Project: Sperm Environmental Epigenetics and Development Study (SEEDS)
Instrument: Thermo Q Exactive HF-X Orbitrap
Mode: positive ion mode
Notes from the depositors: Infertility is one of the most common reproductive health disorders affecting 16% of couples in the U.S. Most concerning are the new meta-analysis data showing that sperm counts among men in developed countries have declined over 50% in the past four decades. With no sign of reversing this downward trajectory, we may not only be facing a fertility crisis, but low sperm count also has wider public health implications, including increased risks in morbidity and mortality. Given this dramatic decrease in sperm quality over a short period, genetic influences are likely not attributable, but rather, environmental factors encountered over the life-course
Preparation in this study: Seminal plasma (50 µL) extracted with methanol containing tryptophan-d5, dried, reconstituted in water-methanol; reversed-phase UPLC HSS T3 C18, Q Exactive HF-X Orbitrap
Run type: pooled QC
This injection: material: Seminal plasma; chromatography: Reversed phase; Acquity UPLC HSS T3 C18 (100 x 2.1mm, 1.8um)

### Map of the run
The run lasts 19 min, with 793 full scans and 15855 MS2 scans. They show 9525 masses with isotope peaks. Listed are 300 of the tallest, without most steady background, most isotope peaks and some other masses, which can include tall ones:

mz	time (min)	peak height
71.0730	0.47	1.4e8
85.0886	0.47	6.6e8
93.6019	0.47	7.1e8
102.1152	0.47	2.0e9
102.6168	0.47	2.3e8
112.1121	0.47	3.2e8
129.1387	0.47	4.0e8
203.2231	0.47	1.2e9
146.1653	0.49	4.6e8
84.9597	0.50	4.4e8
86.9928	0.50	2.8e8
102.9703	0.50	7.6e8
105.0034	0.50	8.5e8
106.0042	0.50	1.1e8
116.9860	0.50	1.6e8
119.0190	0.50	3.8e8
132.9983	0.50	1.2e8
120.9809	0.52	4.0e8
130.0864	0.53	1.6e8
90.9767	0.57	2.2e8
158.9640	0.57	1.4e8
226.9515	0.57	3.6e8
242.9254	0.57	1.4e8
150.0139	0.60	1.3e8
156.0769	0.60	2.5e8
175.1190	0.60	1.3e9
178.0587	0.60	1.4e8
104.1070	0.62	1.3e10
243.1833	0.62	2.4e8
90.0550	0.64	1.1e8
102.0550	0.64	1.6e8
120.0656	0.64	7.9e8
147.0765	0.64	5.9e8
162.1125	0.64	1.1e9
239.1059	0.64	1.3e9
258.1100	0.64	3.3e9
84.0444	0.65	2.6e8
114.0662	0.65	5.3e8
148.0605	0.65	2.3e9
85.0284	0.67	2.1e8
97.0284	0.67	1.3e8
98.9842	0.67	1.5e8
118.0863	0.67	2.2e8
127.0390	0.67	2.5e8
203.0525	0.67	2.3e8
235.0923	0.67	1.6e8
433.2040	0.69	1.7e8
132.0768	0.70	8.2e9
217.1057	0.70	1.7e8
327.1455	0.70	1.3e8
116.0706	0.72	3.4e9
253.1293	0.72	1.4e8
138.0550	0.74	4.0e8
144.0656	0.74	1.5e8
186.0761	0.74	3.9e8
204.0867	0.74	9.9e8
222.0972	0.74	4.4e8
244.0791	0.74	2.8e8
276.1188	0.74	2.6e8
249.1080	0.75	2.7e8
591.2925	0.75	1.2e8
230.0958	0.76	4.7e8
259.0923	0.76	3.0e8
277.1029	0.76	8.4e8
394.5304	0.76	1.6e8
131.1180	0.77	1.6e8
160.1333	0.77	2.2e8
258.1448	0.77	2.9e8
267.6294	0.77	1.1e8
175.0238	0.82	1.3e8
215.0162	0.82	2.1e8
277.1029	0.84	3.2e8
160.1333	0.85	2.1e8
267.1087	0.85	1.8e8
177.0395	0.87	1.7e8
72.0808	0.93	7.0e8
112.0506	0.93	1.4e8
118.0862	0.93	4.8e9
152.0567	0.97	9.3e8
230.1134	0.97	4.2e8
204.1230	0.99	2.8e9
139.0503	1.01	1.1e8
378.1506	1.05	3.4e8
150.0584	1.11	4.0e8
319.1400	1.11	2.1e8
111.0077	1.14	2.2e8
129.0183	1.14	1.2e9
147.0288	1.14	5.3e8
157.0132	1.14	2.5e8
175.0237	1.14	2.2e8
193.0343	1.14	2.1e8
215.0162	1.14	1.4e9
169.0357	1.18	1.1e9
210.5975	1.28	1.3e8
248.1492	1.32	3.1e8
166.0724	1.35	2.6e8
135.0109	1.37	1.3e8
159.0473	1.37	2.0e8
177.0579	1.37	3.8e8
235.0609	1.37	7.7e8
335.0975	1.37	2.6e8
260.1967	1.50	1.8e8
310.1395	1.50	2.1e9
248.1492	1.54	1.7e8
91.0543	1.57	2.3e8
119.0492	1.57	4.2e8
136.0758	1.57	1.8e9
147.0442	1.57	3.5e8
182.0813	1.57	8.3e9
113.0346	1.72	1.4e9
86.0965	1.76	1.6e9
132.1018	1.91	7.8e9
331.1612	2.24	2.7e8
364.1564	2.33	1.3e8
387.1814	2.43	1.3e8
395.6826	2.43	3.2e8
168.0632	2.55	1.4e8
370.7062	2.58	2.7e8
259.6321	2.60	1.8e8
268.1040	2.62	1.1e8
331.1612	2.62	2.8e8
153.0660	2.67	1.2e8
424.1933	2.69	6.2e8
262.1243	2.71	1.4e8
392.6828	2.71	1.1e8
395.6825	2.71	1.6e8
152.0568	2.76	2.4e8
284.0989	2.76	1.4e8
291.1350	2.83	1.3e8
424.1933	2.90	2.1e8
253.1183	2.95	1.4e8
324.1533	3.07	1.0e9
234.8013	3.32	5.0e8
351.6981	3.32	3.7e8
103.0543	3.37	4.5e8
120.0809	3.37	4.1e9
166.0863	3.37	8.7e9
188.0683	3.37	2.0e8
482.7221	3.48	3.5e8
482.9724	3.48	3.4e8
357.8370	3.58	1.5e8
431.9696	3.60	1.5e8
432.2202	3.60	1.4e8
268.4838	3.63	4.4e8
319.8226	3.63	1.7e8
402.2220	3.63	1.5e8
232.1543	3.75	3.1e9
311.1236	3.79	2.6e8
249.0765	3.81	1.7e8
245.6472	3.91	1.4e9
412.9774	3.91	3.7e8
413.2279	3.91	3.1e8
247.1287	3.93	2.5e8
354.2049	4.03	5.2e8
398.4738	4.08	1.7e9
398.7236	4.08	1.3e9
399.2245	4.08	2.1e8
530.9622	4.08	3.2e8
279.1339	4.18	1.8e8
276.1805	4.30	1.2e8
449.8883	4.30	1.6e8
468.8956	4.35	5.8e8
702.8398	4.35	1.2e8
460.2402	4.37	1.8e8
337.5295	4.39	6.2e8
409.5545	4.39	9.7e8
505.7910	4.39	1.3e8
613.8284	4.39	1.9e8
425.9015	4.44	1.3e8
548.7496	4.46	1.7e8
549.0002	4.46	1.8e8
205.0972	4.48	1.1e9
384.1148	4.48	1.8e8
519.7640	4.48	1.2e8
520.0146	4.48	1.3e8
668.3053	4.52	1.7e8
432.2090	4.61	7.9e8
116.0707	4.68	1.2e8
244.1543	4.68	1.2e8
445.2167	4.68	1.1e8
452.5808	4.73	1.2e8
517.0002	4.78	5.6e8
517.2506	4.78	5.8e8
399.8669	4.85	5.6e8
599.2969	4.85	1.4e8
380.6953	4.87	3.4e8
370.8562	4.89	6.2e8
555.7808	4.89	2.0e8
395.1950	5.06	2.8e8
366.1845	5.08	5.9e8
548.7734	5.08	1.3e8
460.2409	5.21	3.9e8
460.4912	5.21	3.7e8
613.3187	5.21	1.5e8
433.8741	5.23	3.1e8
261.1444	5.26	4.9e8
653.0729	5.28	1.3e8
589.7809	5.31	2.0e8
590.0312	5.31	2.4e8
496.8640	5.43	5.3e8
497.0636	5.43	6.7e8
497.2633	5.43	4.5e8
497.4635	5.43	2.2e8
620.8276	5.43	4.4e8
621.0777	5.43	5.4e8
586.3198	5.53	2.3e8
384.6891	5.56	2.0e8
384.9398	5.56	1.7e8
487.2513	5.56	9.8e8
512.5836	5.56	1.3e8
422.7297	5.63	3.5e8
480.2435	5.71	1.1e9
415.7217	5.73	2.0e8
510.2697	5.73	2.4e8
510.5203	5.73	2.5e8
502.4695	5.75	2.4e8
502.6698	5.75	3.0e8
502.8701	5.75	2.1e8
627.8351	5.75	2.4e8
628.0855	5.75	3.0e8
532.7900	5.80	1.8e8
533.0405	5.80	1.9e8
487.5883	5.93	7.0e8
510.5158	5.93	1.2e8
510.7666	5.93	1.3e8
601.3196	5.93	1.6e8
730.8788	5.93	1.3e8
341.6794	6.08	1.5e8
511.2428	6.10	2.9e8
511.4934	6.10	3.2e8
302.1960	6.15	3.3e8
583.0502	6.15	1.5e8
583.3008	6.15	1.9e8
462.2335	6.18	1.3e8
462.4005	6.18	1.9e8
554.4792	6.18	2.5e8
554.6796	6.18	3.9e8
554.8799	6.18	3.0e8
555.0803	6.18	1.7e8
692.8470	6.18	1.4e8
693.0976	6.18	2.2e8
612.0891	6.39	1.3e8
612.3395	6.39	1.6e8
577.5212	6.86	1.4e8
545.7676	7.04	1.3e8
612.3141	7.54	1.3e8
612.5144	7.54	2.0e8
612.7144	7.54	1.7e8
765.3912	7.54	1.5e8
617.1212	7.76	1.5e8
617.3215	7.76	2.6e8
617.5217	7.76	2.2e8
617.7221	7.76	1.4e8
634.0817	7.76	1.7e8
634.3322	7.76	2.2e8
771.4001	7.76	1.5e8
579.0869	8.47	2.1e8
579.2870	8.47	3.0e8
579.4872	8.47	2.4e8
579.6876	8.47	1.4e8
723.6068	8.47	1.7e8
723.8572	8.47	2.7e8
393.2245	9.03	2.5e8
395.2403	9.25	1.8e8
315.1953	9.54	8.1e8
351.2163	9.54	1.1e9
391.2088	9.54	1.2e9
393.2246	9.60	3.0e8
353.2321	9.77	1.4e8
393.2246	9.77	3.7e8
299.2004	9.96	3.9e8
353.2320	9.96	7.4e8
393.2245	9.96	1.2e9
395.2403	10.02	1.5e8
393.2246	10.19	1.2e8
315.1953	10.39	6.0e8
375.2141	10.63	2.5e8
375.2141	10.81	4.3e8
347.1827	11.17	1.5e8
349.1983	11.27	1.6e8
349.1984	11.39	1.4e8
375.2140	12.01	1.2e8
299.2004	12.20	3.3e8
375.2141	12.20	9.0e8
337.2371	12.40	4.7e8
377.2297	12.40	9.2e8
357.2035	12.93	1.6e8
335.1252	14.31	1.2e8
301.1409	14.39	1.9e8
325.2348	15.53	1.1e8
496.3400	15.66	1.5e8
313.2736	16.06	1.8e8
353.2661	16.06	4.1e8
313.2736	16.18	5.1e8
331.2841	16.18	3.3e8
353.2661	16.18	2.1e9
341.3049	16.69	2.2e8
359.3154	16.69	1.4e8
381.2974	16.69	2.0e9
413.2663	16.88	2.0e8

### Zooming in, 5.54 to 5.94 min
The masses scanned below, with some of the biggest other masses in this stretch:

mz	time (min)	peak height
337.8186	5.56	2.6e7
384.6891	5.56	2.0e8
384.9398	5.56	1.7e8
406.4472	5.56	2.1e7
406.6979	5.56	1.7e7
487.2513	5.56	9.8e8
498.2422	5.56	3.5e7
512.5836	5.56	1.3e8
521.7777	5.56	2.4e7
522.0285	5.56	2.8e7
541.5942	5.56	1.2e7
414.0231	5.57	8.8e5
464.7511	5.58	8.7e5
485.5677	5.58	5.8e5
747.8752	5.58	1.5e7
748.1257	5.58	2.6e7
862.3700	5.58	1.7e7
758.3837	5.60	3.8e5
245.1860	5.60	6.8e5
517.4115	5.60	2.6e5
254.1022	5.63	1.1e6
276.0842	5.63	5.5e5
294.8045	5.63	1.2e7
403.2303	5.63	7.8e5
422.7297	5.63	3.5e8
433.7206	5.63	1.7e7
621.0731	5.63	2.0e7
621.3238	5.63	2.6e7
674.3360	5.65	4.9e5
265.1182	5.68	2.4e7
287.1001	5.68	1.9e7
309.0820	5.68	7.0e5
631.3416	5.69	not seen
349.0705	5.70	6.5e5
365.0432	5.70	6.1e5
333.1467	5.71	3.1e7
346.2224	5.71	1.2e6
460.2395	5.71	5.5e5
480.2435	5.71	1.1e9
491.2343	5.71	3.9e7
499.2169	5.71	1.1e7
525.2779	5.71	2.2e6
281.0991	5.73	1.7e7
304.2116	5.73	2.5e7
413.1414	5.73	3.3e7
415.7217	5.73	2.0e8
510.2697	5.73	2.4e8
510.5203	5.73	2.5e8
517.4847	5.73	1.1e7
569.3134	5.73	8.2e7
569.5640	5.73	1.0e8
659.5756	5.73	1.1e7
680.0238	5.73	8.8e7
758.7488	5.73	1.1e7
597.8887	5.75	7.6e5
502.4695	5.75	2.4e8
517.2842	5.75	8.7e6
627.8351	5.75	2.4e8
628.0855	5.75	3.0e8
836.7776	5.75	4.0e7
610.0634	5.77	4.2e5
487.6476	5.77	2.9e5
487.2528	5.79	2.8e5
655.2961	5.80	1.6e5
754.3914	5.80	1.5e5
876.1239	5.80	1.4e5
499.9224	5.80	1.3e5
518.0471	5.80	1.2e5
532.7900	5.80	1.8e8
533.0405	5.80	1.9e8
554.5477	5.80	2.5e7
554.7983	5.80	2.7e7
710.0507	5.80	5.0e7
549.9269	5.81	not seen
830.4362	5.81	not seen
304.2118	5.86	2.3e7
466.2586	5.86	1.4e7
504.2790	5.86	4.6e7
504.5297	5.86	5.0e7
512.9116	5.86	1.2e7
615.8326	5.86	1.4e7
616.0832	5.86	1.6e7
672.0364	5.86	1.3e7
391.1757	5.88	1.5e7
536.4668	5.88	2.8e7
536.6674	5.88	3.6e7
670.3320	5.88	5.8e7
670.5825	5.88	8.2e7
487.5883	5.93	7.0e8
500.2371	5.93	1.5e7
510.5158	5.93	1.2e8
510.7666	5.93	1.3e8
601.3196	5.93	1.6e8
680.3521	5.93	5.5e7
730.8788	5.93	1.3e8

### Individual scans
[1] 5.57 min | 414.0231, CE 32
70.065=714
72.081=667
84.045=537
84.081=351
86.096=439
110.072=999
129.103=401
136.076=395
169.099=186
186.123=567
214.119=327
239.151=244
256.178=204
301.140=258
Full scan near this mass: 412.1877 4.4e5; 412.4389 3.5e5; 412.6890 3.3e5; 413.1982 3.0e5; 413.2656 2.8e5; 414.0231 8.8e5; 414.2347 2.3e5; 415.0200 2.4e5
Fragments with one fitting formula: 136.076 C8H10NO+, 129.103 C6H13N2O+, 110.072 C5H8N3+, 86.096 C5H12N+, 84.081 C5H10N+, 84.045 C4H6NO+, 72.081 C4H10N+, 70.065 C4H8N+.

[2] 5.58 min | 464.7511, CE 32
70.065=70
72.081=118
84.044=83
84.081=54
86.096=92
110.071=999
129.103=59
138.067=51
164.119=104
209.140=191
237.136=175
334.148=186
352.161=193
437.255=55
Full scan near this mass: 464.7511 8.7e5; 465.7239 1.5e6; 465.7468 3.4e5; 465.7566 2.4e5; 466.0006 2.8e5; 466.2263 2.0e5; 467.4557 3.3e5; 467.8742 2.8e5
Fragments with one fitting formula: 138.067 C6H8N3O+, 129.103 C6H13N2O+, 110.071 C5H8N3+, 86.096 C5H12N+, 84.081 C5H10N+, 84.044 C4H6NO+, 72.081 C4H10N+, 70.065 C4H8N+.

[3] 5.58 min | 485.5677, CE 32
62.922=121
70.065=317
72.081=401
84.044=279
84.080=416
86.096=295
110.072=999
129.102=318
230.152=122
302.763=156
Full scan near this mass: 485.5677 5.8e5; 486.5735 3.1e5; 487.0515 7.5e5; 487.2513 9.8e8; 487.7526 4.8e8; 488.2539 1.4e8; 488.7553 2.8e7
Fragments with one fitting formula: 129.102 C6H13N2O+, 110.072 C5H8N3+, 86.096 C5H12N+, 84.080 C5H10N+, 84.044 C4H6NO+, 72.081 C4H10N+, 70.065 C4H8N+.

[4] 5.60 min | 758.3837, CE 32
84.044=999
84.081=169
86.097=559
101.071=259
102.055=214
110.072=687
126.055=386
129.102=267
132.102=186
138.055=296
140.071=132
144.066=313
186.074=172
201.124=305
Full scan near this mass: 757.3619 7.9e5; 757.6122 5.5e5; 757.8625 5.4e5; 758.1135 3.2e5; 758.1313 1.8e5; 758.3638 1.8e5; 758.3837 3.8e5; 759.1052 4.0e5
Fragments with one fitting formula: 140.071 C7H10NO2+, 138.055 C7H8NO2+, 132.102 C6H14NO2+, 129.102 C6H13N2O+, 126.055 C6H8NO2+, 110.072 C5H8N3+, 102.055 C4H8NO2+, 101.071 C4H9N2O+, 86.097 C5H12N+, 84.081 C5H10N+, 84.044 C4H6NO+. The spectrum may be mixed.

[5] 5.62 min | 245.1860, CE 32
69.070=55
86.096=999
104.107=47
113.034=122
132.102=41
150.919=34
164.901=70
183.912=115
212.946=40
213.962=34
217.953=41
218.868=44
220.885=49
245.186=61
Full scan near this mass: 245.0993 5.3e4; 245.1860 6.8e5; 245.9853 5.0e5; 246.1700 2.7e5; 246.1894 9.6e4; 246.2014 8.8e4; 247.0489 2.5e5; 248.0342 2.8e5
Ion C12H25N2O3+, likely [M+H]+ of C12H24N2O3; structure open. (p = 0.81). Likely class: Carboxylic acids and derivatives. This scan alone may not settle the call.
Possible structures for C12H24N2O3 [M+H]+ (probability):
Leucylleucine, CC(C)CC(N)C(=O)NC(CC(C)C)C(=O)O 0.25
H-Leu-Ile-OH, CCC(C)C(NC(=O)C(N)CC(C)C)C(=O)O 0.06
not listed 0.69
Peaks:
69.070 = C5H9+
86.096 = C5H12N+
104.107 = C5H14NO+
113.034 = C4H5N2O2+
132.102 = C6H14NO2+
245.186 = C12H25N2O3+ precursor

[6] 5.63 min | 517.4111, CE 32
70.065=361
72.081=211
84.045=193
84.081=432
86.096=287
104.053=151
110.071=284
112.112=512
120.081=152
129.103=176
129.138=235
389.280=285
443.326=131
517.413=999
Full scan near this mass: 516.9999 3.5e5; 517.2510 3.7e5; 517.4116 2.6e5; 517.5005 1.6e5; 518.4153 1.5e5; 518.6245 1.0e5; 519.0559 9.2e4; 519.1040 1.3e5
Fragments with one fitting formula: 120.081 C8H10N+, 112.112 C7H14N+, 110.071 C5H8N3+, 86.096 C5H12N+, 84.081 C5H10N+, 84.045 C4H6NO+, 72.081 C4H10N+, 70.065 C4H8N+. Candidate ion formulas, none certain: C30H53N4O3+, score 0.11. The spectrum may be mixed.

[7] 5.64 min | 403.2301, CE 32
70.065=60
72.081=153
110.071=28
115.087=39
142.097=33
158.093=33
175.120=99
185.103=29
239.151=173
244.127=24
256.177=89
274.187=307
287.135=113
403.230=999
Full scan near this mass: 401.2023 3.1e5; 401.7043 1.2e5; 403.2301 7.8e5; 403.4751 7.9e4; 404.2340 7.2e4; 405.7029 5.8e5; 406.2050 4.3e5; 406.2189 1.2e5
[M+H]+ of C16H30N6O6; a weak lead is Val-Arg-Glu, CC(C)C(N)C(=O)NC(CCCN=C(N)N)C(=O)NC(CCC(=O)O)C(=O)O or something close to it. (p = 0.52). Likely class: Polypeptides.
Possible structures for C16H30N6O6 [M+H]+ (probability):
Val-Arg-Glu, CC(C)C(N)C(=O)NC(CCCN=C(N)N)C(=O)NC(CCC(=O)O)C(=O)O 0.22
not listed 0.78
Peaks:
70.065 = C4H8N+
72.081 = C4H10N+
110.071 = C5H8N3+
115.087 = C5H11N2O+
142.097 = C6H12N3O+
158.093 = C6H12N3O2+
175.120 = C6H15N4O2+
185.103 = C7H13N4O2+
239.151 = C11H19N4O2+
256.177 = C11H22N5O2+
274.187 = C11H24N5O3+
287.135 = C11H19N4O5+
403.230 = C16H31N6O6+ precursor

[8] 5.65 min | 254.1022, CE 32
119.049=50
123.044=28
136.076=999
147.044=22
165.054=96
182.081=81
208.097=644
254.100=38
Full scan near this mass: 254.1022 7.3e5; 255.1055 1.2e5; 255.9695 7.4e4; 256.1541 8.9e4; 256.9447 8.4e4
[M+H]+ of C12H15NO5, probably N-Lactoyl-tyrosine (N-Lac-Tyr), CC(O)C(=O)NC(Cc1ccc(O)cc1)C(=O)O. (p = 0.90). Likely class: Carboxylic acids and derivatives.
Possible structures for C12H15NO5 [M+H]+ (probability):
N-Lactoyl-tyrosine (N-Lac-Tyr), CC(O)C(=O)NC(Cc1ccc(O)cc1)C(=O)O 0.90
not listed 0.10
Peaks:
119.049 = C8H7O+
136.076 = C8H10NO+ tyrosine immonium
165.054 = C9H9O3+ from *C(Cc1ccc(O)cc1)C(=O)O
182.081 = C9H12NO3+ from *NC(Cc1ccc(O)cc1)C(=O)O
208.097 = C11H14NO3+
254.100 = C12H16NO5+ precursor

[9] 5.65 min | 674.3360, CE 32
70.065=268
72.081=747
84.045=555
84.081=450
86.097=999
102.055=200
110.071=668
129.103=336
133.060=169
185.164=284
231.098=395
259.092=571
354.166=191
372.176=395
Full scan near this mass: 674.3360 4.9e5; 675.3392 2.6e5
Fragments with one fitting formula: 129.103 C6H13N2O+, 110.071 C5H8N3+, 102.055 C4H8NO2+, 86.097 C5H12N+, 84.081 C5H10N+, 84.045 C4H6NO+, 72.081 C4H10N+, 70.065 C4H8N+. Candidate ion formulas, none certain: C28H48N7O12+, score 0.09.

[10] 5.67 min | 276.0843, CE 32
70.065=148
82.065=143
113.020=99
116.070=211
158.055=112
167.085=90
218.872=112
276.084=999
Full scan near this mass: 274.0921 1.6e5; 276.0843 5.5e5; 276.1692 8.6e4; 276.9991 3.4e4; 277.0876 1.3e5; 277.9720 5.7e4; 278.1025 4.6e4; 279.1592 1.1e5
Elutes with scan 8, and the two masses fit one molecule, C12H15NO5, as [M+H]+ there and [M+Na]+ here. [M+Na]+ of C12H15NO5, probably N-Lactoyl-tyrosine (N-Lac-Tyr), CC(O)C(=O)NC(Cc1ccc(O)cc1)C(=O)O. (p = 0.83). Likely class: Carboxylic acids and derivatives. Another ion of the same compound would help confirm this.
Peaks:
70.065 = C4H8N+
82.065 = C5H8N+
113.020 = C3H6NaO3+
116.070 = C5H10NO2+
276.084 = C12H15NNaO5+ precursor

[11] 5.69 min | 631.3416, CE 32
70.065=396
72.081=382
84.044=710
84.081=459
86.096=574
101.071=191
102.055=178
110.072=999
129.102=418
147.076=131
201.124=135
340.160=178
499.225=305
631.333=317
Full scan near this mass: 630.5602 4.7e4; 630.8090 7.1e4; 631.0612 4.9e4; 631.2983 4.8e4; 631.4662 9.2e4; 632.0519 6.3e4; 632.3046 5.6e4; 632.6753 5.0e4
Ion C26H47N8O10+, likely [M+H]+ of C26H46N8O10; structure open. This scan alone may not settle the call. (p = 0.87).
Peaks:
70.065 = C4H8N+
72.081 = C4H10N+
84.044 = C4H6NO+
84.081 = C5H10N+
86.096 = C5H12N+
101.071 = C4H9N2O+
102.055 = C4H8NO2+
110.072 = C5H8N3+
129.102 = C6H13N2O+
147.076 = C5H11N2O3+
201.124 = C9H17N2O3+
340.160 = C13H26NO9+
499.225 = C19H31N8O8+

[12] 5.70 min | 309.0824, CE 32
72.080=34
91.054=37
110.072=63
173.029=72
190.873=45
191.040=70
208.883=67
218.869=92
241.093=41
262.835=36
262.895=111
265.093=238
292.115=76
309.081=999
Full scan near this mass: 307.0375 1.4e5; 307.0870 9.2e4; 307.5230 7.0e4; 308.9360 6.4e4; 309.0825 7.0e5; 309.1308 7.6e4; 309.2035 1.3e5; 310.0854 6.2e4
Neutral losses: CO2 to 265.093. Fragments with one fitting formula: 91.054 C7H7+, 72.080 C4H10N+.

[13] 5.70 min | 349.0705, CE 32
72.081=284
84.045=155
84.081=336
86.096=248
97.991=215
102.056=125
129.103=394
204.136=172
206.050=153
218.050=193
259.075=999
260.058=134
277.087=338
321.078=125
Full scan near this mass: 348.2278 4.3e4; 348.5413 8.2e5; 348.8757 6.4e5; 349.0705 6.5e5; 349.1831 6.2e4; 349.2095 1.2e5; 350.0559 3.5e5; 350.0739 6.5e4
Fragments with one fitting formula: 129.103 C6H13N2O+, 102.056 C4H8NO2+, 86.096 C5H12N+, 84.081 C5H10N+, 84.045 C4H6NO+, 72.081 C4H10N+. The spectrum may be mixed.

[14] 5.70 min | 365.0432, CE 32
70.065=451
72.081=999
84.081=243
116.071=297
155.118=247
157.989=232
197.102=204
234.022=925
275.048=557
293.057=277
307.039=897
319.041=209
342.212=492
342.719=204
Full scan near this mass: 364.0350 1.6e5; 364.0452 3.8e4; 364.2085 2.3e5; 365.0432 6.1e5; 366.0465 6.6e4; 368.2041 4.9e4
Fragments with one fitting formula: 155.118 C8H15N2O+, 116.071 C5H10NO2+, 84.081 C5H10N+, 72.081 C4H10N+, 70.065 C4H8N+.

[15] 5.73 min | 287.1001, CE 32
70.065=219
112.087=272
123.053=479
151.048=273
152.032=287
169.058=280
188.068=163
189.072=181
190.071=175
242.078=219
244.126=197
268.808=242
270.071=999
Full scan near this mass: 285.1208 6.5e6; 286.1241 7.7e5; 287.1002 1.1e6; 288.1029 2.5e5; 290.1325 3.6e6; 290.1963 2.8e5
Neutral losses: CH3NO to 242.078. Fragments with one fitting formula: 112.087 C5H10N3+, 70.065 C4H8N+.

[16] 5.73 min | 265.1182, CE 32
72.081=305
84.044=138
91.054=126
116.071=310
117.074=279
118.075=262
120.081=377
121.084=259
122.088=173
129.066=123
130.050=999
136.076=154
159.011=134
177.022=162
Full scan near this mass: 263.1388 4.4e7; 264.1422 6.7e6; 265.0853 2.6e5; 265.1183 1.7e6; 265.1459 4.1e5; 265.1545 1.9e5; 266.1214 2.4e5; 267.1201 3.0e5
[M+H]+ of C13H16N2O4; a weak lead is Phenylacetylglutamine, NC(=O)CCC(NC(=O)Cc1ccccc1)C(=O)O or something close to it. (p = 0.52).
Possible structures for C13H16N2O4 [M+H]+ (probability):
Phenylacetylglutamine, NC(=O)CCC(NC(=O)Cc1ccccc1)C(=O)O 0.47
not listed 0.53
Peaks:
72.081 = C4H10N+
84.044 = C4H6NO+
91.054 = C7H7+
116.071 = C5H10NO2+
120.081 = C8H10N+
129.066 = C5H9N2O2+
130.050 = C5H8NO3+
136.076 = C8H10NO+

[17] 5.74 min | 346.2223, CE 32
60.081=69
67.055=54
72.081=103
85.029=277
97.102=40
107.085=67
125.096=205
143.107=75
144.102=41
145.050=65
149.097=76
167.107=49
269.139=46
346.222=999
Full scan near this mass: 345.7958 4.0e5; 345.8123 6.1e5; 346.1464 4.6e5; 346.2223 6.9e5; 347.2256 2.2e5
Tentatively the lipid CAR 10:1;O2 (C17H31NO6, [M+H]+). (p = 0.50) The spectrum may be mixed.
Peaks:
60.081 = C3H10N+
67.055 = C5H7+
72.081 = C4H10N+
85.029 = C4H5O2+
97.102 = C7H13+
107.085 = C8H11+
125.096 = C8H13O+
143.107 = C8H15O2+
144.102 = C7H14NO2+
145.050 = C6H9O4+
149.097 = C10H13O+
167.107 = C10H15O2+
269.139 = C14H21O5+
346.222 = C17H32NO6+ precursor

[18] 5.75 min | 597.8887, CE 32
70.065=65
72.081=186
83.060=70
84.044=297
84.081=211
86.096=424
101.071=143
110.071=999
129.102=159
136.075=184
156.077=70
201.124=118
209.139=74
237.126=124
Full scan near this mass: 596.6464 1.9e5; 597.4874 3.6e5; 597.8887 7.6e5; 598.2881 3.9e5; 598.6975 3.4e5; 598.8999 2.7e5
Fragments with one fitting formula: 156.077 C6H10N3O2+, 129.102 C6H13N2O+, 110.071 C5H8N3+, 101.071 C4H9N2O+, 86.096 C5H12N+, 84.081 C5H10N+, 84.044 C4H6NO+, 83.060 C4H7N2+, 72.081 C4H10N+, 70.065 C4H8N+.

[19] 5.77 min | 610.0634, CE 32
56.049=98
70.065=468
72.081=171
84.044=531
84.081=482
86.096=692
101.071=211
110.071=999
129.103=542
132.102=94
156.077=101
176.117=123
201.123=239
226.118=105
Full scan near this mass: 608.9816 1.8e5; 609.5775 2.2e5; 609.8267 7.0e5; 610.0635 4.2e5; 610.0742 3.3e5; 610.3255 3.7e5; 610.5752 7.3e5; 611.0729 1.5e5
Fragments with one fitting formula: 156.077 C6H10N3O2+, 132.102 C6H14NO2+, 129.103 C6H13N2O+, 110.071 C5H8N3+, 101.071 C4H9N2O+, 86.096 C5H12N+, 84.081 C5H10N+, 84.044 C4H6NO+, 72.081 C4H10N+, 70.065 C4H8N+, 56.049 C3H6N+. Candidate ion formulas, none certain: C19H20N3O20+, score 0.17. The spectrum may be mixed.

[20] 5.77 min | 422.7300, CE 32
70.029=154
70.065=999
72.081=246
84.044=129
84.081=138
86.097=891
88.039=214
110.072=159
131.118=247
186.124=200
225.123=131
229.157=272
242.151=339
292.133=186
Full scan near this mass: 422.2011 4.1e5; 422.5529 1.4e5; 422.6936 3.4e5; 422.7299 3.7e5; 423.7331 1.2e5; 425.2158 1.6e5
Fragments with one fitting formula: 131.118 C6H15N2O+, 86.097 C5H12N+, 84.081 C5H10N+, 84.044 C4H6NO+, 72.081 C4H10N+, 70.065 C4H8N+, 70.029 C3H4NO+. The spectrum may be mixed.

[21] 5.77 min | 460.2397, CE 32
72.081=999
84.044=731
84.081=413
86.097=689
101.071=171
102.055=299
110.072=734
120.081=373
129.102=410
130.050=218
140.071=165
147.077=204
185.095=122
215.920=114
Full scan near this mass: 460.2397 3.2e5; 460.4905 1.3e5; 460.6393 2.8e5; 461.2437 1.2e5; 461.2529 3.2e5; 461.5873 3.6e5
Best ion formula, uncertain: C19H34N5O8+. This spectrum alone may not be enough to confirm it. (p = 0.61) The spectrum may be mixed.
Peaks:
72.081 = C4H10N+
84.044 = C4H6NO+
84.081 = C5H10N+
86.097 = C5H12N+
101.071 = C4H9N2O+
102.055 = C4H8NO2+
110.072 = C5H8N3+
120.081 = C8H10N+
129.102 = C6H13N2O+
130.050 = C5H8NO3+
140.071 = C7H10NO2+
147.077 = C5H11N2O3+
185.095 = C11H11N3+•

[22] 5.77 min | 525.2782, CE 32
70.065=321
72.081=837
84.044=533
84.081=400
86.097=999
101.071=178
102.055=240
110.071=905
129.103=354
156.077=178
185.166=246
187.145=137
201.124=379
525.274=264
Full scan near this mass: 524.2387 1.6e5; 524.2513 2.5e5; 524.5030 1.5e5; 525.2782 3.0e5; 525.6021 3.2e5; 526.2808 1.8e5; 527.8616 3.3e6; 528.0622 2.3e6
Fragments with one fitting formula: 129.103 C6H13N2O+, 110.071 C5H8N3+, 102.055 C4H8NO2+, 101.071 C4H9N2O+, 86.097 C5H12N+, 84.081 C5H10N+, 84.044 C4H6NO+, 72.081 C4H10N+, 70.065 C4H8N+. The spectrum may be mixed.

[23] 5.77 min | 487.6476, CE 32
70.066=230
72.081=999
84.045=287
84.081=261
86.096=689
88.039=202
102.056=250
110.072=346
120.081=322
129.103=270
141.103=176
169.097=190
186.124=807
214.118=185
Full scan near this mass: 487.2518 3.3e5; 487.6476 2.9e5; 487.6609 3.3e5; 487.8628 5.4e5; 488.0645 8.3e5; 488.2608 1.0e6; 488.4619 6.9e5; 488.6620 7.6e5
Fragments with one fitting formula: 169.097 C8H13N2O2+, 141.103 C7H13N2O+, 129.103 C6H13N2O+, 120.081 C8H10N+, 110.072 C5H8N3+, 102.056 C4H8NO2+, 88.039 C3H6NO2+, 86.096 C5H12N+, 84.081 C5H10N+, 84.045 C4H6NO+, 72.081 C4H10N+, 70.066 C4H8N+. The spectrum may be mixed.

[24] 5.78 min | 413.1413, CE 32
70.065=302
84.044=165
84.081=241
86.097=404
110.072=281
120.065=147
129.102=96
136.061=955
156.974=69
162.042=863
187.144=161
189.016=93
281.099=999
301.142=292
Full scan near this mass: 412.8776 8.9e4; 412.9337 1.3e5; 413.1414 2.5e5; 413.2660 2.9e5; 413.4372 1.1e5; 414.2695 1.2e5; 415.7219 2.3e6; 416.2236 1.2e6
[M+H]+ of C15H20N6O8, probably N6-Threonylcarbamoyladenosine, CC(O)C(NC(=O)Nc1ncnc2c1ncn2C1OC(CO)C(O)C1O)C(=O)O. (p = 0.71) Likely class: Purine nucleosides. The spectrum may be mixed.
Possible structures for C15H20N6O8 [M+H]+ (probability):
N6-Threonylcarbamoyladenosine, CC(O)C(NC(=O)Nc1ncnc2c1ncn2C1OC(CO)C(O)C1O)C(=O)O 0.71
not listed 0.29
Peaks:
70.065 = C4H8N+
84.044 = C4H6NO+
84.081 = C5H10N+
86.097 = C5H12N+
110.072 = C5H8N3+
120.065 = C4H10NO3+ from *NC(C(=O)O)C(C)O
129.102 = C6H13N2O+
162.042 = C6H4N5O+
281.099 = C10H13N6O4+ from *n1cnc2c(NC(=O)NC(C(=O)O)C(C)O)ncnc21
301.142 = C14H17N6O2+

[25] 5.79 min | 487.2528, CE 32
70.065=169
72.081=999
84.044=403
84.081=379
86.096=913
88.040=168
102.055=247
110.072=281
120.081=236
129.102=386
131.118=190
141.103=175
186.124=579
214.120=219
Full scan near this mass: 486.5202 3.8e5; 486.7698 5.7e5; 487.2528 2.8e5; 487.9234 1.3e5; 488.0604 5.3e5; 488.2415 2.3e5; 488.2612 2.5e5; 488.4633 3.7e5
Fragments with one fitting formula: 131.118 C6H15N2O+, 129.102 C6H13N2O+, 120.081 C8H10N+, 110.072 C5H8N3+, 102.055 C4H8NO2+, 88.040 C3H6NO2+, 86.096 C5H12N+, 84.081 C5H10N+, 84.044 C4H6NO+, 72.081 C4H10N+, 70.065 C4H8N+. The spectrum may be mixed.

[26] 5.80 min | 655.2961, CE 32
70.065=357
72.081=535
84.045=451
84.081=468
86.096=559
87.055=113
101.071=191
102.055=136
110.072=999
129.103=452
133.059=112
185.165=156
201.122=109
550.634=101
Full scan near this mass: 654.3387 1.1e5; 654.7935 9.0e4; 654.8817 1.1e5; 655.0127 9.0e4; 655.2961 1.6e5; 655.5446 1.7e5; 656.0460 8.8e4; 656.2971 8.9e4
Fragments with one fitting formula: 129.103 C6H13N2O+, 110.072 C5H8N3+, 102.055 C4H8NO2+, 101.071 C4H9N2O+, 87.055 C3H7N2O+, 86.096 C5H12N+, 84.081 C5H10N+, 84.045 C4H6NO+, 72.081 C4H10N+, 70.065 C4H8N+. The spectrum may be mixed.

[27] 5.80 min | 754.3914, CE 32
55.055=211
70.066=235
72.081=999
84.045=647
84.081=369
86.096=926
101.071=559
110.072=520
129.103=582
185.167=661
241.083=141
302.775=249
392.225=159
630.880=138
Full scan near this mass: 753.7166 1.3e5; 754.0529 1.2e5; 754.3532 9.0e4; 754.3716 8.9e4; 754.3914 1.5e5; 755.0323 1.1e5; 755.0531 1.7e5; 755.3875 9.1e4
Fragments with one fitting formula: 101.071 C4H9N2O+, 86.096 C5H12N+, 84.081 C5H10N+, 84.045 C4H6NO+, 72.081 C4H10N+, 70.066 C4H8N+, 55.055 C4H7+. The spectrum may be mixed.

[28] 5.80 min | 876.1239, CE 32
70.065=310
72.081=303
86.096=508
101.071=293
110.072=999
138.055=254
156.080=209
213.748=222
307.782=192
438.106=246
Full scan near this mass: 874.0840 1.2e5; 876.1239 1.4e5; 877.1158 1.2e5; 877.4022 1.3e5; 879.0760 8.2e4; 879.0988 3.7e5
Fragments with one fitting formula: 138.055 C7H8NO2+, 101.071 C4H9N2O+, 86.096 C5H12N+, 72.081 C4H10N+, 70.065 C4H8N+.

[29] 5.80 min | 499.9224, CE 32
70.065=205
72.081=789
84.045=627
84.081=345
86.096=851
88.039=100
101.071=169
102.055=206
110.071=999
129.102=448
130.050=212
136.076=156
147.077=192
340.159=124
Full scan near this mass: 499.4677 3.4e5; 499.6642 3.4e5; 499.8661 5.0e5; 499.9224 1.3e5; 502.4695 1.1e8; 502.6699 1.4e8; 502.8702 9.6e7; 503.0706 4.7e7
Fragments with one fitting formula: 147.077 C5H11N2O3+, 136.076 C8H10NO+, 130.050 C5H8NO3+, 129.102 C6H13N2O+, 110.071 C5H8N3+, 102.055 C4H8NO2+, 101.071 C4H9N2O+, 88.039 C3H6NO2+, 86.096 C5H12N+, 84.081 C5H10N+, 84.045 C4H6NO+, 72.081 C4H10N+, 70.065 C4H8N+. The spectrum may be mixed.

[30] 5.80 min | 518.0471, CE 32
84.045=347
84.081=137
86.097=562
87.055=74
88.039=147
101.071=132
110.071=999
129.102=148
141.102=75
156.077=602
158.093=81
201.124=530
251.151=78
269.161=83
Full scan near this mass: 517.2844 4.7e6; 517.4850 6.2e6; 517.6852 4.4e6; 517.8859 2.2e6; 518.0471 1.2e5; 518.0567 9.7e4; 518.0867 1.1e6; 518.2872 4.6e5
Fragments with one fitting formula: 158.093 C6H12N3O2+, 156.077 C6H10N3O2+, 141.102 C7H13N2O+, 129.102 C6H13N2O+, 110.071 C5H8N3+, 101.071 C4H9N2O+, 88.039 C3H6NO2+, 87.055 C3H7N2O+, 86.097 C5H12N+, 84.081 C5H10N+, 84.045 C4H6NO+. The spectrum may be mixed.

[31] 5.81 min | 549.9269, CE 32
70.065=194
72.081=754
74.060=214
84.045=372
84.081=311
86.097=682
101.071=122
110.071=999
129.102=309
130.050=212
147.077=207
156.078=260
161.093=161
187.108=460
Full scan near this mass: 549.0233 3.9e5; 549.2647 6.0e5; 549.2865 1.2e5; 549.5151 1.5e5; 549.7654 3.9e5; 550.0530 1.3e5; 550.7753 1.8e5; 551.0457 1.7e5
Fragments with one fitting formula: 161.093 C6H13N2O3+, 147.077 C5H11N2O3+, 130.050 C5H8NO3+, 129.102 C6H13N2O+, 110.071 C5H8N3+, 101.071 C4H9N2O+, 86.097 C5H12N+, 84.081 C5H10N+, 84.045 C4H6NO+, 74.060 C3H8NO+, 72.081 C4H10N+, 70.065 C4H8N+.

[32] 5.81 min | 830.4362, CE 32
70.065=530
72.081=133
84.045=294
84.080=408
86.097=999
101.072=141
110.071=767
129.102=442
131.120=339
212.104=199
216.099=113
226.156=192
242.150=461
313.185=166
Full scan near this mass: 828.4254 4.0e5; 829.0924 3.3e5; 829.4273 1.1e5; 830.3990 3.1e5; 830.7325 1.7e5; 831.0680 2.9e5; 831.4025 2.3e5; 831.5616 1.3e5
Best ion formula, uncertain: C34H60N11O13+. This scan alone may not settle the call. (p = 0.85).
Peaks:
70.065 = C4H8N+
72.081 = C4H10N+
84.045 = C4H6NO+
84.080 = C5H10N+
86.097 = C5H12N+
101.072 = C4H9N2O+
110.071 = C5H8N3+
129.102 = C6H13N2O+
216.099 = C9H10N7+
226.156 = C11H20N3O2+
242.150 = C11H20N3O3+

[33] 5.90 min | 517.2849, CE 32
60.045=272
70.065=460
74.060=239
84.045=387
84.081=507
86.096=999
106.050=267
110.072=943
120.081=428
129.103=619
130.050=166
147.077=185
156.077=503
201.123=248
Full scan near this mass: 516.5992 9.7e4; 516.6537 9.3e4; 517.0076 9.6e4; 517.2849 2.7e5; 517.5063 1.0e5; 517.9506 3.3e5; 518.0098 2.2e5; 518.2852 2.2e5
Fragments with one fitting formula: 156.077 C6H10N3O2+, 147.077 C5H11N2O3+, 130.050 C5H8NO3+, 129.103 C6H13N2O+, 120.081 C8H10N+, 110.072 C5H8N3+, 106.050 C3H8NO3+, 86.096 C5H12N+, 84.081 C5H10N+, 84.045 C4H6NO+, 74.060 C3H8NO+, 70.065 C4H8N+, 60.045 C2H6NO+. The spectrum may be mixed.

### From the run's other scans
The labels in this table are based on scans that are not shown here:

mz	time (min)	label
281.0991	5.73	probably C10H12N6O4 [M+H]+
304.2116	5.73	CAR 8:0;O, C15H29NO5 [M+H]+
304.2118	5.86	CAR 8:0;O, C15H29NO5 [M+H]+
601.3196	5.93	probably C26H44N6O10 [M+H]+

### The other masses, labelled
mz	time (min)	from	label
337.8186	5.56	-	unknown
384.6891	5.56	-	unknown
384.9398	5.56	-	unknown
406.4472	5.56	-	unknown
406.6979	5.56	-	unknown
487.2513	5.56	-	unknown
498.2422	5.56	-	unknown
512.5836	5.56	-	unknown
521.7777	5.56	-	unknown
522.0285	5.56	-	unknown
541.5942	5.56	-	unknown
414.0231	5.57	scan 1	unknown
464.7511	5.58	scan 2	unknown
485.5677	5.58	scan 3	unknown
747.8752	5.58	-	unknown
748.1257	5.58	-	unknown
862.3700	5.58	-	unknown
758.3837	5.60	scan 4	unknown
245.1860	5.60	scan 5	probably C12H24N2O3 [M+H]+
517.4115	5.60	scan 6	unknown
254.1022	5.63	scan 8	likely N-Lactoyl-tyrosine (N-Lac-Tyr), C12H15NO5 [M+H]+
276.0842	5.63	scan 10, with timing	probably [M+Na]+ of the molecule that gives 254.1022 (likely N-Lactoyl-tyrosine (N-Lac-Tyr))
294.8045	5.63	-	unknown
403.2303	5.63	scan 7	tentatively Val-Arg-Glu or an isomer, C16H30N6O6 [M+H]+
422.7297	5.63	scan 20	unknown
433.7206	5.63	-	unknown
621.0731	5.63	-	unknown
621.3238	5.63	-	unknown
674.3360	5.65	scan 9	unknown
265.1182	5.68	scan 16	tentatively Phenylacetylglutamine or an isomer, C13H16N2O4 [M+H]+
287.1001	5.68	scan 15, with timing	probably [M+Na]+ of the molecule that gives 265.1182 (tentatively Phenylacetylglutamine or an isomer)
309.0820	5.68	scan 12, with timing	probably [M+2Na-H]+ of the molecule that gives 265.1182 (tentatively Phenylacetylglutamine or an isomer)
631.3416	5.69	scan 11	probably C26H46N8O10 [M+H]+ (not in the survey scan, so doubtful)
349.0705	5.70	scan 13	unknown
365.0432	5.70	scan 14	unknown
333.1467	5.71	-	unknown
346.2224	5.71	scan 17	tentatively CAR 10:1;O2, C17H31NO6 [M+H]+ (the spectrum may be mixed)
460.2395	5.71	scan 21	tentatively C19H34N5O8+ (the spectrum may be mixed)
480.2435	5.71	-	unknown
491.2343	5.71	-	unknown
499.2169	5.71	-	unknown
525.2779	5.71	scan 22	unknown
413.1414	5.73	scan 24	likely N6-Threonylcarbamoyladenosine, C15H20N6O8 [M+H]+ (the spectrum may be mixed)
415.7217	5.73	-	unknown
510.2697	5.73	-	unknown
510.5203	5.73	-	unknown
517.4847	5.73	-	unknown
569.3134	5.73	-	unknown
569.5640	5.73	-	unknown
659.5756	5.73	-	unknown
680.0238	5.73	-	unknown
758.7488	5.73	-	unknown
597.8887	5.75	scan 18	unknown
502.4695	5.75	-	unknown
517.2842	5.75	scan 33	unknown
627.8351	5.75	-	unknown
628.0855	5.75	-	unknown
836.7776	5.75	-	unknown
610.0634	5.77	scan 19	unknown
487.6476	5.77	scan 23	unknown
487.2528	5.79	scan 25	unknown
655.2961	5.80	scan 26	unknown
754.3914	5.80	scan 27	unknown
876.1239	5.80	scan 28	unknown
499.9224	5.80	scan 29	unknown
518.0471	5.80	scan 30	unknown
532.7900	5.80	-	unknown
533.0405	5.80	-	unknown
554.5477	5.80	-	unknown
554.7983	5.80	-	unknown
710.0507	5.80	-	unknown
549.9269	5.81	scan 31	unknown
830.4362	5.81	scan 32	tentatively C34H60N11O13+ (not in the survey scan, so doubtful)
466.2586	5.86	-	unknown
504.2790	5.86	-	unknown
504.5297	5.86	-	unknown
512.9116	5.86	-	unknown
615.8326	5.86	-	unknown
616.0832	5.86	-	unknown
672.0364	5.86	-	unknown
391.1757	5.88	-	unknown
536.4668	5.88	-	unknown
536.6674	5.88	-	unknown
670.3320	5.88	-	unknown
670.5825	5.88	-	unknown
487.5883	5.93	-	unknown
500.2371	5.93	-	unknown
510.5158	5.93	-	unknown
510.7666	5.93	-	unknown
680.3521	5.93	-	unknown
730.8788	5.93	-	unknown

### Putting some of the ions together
- At 5.63 min, 2 masses probably come from one molecule, likely N-Lactoyl-tyrosine (N-Lac-Tyr) (C12H15NO5): 254.1022 [M+H]+ and 276.0842 [M+Na]+.
- At 5.68 min, 3 masses probably come from one molecule, tentatively Phenylacetylglutamine or an isomer (C13H16N2O4): 265.1182 [M+H]+, 287.1001 [M+Na]+ and 309.0820 [M+2Na-H]+.